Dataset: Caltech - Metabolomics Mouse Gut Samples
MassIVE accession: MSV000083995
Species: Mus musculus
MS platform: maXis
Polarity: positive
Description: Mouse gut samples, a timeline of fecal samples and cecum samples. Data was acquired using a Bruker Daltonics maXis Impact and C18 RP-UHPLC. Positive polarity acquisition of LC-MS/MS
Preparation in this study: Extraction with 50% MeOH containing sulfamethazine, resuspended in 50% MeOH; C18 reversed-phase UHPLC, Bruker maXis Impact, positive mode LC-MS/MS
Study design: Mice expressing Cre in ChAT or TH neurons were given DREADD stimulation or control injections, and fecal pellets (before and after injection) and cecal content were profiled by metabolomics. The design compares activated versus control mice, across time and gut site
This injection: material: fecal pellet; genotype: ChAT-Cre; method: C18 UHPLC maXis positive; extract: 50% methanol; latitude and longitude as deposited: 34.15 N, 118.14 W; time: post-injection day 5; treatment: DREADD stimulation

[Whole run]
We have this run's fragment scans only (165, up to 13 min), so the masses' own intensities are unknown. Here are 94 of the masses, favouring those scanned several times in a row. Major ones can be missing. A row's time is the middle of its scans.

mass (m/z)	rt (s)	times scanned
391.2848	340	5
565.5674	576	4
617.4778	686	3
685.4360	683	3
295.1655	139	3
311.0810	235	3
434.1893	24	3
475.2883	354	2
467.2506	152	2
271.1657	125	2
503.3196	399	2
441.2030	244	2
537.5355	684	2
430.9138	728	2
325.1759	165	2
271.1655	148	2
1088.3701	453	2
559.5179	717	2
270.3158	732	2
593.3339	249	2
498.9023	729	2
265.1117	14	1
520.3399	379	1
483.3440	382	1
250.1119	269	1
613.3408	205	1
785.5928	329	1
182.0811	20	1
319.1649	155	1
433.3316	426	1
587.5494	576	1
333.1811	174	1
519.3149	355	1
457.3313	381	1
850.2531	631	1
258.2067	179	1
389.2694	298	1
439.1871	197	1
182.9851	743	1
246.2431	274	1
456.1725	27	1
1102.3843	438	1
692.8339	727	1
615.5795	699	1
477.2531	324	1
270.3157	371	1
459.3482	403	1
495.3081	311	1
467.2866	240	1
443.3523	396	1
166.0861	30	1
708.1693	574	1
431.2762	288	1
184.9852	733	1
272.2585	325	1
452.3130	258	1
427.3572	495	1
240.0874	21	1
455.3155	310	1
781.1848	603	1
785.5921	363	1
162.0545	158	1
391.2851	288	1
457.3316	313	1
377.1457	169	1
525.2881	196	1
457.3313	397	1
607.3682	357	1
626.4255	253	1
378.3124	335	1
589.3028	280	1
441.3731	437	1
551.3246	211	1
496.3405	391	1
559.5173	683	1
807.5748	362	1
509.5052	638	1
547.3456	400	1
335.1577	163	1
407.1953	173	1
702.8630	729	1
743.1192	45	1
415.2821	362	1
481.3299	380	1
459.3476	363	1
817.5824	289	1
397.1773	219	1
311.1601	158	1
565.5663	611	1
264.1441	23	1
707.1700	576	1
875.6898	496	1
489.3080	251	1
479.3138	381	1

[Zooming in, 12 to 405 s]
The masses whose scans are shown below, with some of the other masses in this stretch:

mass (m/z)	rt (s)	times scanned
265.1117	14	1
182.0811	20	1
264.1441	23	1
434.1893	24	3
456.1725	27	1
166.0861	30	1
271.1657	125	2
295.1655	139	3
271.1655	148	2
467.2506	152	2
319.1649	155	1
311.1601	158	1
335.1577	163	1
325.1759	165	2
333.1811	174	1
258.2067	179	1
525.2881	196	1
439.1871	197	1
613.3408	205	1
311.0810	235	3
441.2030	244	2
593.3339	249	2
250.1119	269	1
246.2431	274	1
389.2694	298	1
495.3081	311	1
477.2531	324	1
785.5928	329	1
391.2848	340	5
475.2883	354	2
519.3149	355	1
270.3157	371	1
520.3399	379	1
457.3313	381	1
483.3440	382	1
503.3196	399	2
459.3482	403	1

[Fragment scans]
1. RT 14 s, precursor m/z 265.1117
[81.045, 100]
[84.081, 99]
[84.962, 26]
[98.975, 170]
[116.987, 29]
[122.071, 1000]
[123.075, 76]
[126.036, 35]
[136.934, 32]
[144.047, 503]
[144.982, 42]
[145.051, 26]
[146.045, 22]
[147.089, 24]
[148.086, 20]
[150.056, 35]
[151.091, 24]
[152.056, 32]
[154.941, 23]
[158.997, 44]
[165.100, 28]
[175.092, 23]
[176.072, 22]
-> Composition C12H17N4OS+; not identified further. Estimated probability 0.96. Class: Diazines. This scan alone may not settle the call.

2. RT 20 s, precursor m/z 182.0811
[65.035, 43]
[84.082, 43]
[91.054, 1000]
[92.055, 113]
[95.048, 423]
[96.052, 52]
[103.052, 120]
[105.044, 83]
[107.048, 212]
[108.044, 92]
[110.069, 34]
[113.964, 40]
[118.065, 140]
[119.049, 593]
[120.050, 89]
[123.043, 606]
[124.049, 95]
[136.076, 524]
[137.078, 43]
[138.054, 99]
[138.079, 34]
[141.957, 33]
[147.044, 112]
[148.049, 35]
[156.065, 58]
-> Assigned product ions: 123.043 C7H7O2+, 119.049 C8H7O+, 91.054 C7H7+. [M+H]+ of C9H11NO3, probably Tyrosine, NC(Cc1ccc(O)cc1)C(=O)O. Estimated probability 0.88. Class: Carboxylic acids and derivatives.
Candidates for C9H11NO3 [M+H]+, with the chance of each:
Tyrosine, NC(Cc1ccc(O)cc1)C(=O)O: 0.88
something else: 0.12

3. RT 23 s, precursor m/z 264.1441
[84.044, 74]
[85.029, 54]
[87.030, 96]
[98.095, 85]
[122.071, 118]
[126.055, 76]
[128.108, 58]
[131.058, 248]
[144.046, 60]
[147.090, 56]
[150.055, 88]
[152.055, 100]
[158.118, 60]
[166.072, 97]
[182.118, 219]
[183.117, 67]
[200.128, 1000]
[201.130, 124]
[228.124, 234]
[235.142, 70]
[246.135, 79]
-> Ion formula probably C11H22NO6+. This scan alone may not settle the call. Estimated probability 0.78.

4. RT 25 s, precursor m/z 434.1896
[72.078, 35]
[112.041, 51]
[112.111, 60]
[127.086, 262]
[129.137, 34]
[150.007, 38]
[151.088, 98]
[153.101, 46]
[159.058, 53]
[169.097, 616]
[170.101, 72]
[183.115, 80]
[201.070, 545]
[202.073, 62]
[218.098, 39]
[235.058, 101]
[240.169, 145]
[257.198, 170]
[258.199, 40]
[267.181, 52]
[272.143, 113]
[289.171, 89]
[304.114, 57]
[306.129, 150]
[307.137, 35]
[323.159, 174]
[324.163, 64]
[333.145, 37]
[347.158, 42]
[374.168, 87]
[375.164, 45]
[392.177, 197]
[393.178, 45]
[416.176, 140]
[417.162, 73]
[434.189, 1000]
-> Likely formula C17H31N5O4S2 ([M+H]+, ion C17H32N5O4S2+). This scan alone may not settle the call. Estimated probability 0.81.

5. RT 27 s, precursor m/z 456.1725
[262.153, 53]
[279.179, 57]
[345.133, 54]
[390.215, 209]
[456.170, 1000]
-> Comes out with scan 4, and the two masses fit one molecule, C17H31N5O4S2, as [M+H]+ there and [M+Na]+ here. The ion is then C17H31N5NaO4S2+.

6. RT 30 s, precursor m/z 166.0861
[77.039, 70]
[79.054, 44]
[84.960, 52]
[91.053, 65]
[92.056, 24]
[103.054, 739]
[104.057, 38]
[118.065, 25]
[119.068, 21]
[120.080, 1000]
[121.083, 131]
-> Tentatively Phenylalanine, NC(Cc1ccccc1)C(=O)O (C9H11NO2, [M+H]+). Estimated probability 0.66.
Candidates for C9H11NO2 [M+H]+, with the chance of each:
Phenylalanine, NC(Cc1ccccc1)C(=O)O: 0.66
something else: 0.34

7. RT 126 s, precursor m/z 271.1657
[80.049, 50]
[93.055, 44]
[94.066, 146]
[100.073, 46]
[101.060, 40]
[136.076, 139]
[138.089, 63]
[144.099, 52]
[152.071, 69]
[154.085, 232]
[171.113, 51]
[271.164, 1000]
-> Ion formula probably C13H23N2O4+. This scan alone may not settle the call. Estimated probability 0.80.

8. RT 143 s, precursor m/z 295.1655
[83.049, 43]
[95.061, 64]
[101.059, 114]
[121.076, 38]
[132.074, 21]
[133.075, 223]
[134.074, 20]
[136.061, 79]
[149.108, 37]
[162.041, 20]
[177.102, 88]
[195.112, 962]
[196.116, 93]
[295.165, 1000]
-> Assigned product ions: 195.112 C10H15N2O2+, 133.075 C8H9N2+, 101.059 C5H9O2+. Ion formula probably C15H23N2O4+. Estimated probability 0.61.

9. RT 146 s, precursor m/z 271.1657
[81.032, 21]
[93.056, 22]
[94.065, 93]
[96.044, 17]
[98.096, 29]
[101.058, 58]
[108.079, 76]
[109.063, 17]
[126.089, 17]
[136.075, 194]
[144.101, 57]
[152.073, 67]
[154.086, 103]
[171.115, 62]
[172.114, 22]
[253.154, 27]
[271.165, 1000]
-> Fragments: 154.086 C8H12NO2+, 144.101 C7H14NO2+, 136.075 C8H10NO+, 94.065 C6H8N+. Likely formula C13H22N2O4 ([M+H]+, ion C13H23N2O4+). Estimated probability 0.76.
Candidates for C13H22N2O4 [M+H]+, with the chance of each:
O=C(O)CCCCN=CCC=NCCCCC(=O)O (in silico): 0.10
something else: 0.90

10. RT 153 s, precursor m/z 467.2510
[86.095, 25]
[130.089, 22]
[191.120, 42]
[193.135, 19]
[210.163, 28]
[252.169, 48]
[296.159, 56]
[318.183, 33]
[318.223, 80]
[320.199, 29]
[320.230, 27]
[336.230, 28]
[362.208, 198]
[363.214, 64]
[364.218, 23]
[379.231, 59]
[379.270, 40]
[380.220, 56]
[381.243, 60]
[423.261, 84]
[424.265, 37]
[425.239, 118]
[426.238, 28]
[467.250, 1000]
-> Ion formula probably C22H35N4O7+.

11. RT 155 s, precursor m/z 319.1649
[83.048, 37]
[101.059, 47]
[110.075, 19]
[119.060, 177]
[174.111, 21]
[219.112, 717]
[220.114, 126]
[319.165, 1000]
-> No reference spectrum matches. Formula candidates: C17H23N2O4+, score 0.39. Small ions: 119.060 C7H7N2+, 101.059 C5H9O2+.

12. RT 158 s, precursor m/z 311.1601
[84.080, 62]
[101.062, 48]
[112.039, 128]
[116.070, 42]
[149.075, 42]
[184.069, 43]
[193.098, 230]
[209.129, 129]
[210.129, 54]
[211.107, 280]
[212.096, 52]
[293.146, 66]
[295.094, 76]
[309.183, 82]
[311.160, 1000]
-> Assigned ions: 211.107 C10H15N2O3+, 193.098 C10H13N2O2+. Ion formula probably C15H23N2O5+. Estimated probability 0.59.

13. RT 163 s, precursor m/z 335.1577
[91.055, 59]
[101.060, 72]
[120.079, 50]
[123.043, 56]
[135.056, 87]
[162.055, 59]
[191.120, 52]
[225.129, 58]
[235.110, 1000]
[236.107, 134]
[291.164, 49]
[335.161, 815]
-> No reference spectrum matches. Formula: undetermined. Small ions: 123.043 C7H7O2+, 101.060 C5H9O2+, 91.055 C7H7+.

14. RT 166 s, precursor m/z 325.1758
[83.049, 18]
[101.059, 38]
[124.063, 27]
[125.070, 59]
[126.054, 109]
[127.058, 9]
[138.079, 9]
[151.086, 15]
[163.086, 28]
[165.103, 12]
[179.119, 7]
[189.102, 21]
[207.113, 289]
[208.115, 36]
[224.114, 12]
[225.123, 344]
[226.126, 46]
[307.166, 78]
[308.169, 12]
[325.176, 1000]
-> Ion formula probably C16H25N2O5+. This spectrum alone may not be enough to confirm it. Estimated probability 0.72.

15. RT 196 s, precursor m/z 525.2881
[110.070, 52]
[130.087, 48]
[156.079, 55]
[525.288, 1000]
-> Composition C22H46NaO12+; not identified further. This ion alone may not settle the call.

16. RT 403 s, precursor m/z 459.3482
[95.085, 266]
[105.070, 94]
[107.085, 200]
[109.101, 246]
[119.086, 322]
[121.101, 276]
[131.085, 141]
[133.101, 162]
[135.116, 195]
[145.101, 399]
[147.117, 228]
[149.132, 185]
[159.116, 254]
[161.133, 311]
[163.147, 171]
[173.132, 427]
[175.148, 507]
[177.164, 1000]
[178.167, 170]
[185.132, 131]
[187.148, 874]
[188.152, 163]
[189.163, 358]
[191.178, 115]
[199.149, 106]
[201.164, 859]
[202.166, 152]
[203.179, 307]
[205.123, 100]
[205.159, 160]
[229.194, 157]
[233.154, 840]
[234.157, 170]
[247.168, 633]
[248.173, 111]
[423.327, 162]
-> Likely formula C29H46O4 ([M+H]+, ion C29H47O4+). Estimated probability 0.99. Class: Prenol lipids.

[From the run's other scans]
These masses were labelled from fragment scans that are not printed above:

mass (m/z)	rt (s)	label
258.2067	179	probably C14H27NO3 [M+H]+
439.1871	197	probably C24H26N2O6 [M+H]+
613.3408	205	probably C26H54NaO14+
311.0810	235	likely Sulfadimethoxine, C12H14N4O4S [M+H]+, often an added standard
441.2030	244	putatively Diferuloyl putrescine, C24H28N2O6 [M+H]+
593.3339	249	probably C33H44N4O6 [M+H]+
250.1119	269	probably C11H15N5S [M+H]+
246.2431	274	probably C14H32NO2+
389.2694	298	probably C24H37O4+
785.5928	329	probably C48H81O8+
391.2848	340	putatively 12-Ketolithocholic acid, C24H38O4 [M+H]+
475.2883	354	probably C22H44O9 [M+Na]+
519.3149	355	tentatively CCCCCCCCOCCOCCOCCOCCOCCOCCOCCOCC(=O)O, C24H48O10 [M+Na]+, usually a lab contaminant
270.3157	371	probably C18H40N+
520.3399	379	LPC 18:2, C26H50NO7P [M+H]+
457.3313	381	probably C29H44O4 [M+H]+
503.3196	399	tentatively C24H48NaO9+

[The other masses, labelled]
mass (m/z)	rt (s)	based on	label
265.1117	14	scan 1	probably C12H17N4OS+
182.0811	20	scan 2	likely Tyrosine, C9H11NO3 [M+H]+
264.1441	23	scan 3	tentatively C11H22NO6+
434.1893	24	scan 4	probably C17H31N5O4S2 [M+H]+
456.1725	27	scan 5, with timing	probably [M+Na]+ of the molecule that gives 434.1893 (C17H31N5O4S2)
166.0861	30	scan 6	tentatively Phenylalanine, C9H11NO2 [M+H]+
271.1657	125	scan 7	tentatively C13H23N2O4+
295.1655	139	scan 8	tentatively C15H23N2O4+
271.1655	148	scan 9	probably C13H22N2O4 [M+H]+
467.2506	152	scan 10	tentatively C22H35N4O7+
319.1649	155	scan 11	unassigned
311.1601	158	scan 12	tentatively C15H23N2O5+
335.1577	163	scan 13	unassigned
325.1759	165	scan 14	tentatively C16H25N2O5+
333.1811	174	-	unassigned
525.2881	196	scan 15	probably C22H46NaO12+
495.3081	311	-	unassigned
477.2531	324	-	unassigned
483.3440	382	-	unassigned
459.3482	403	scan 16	probably C29H46O4 [M+H]+

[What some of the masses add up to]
- At 24 s, 2 masses probably come from one molecule, C17H31N5O4S2: 434.1893 [M+H]+ and 456.1725 [M+Na]+.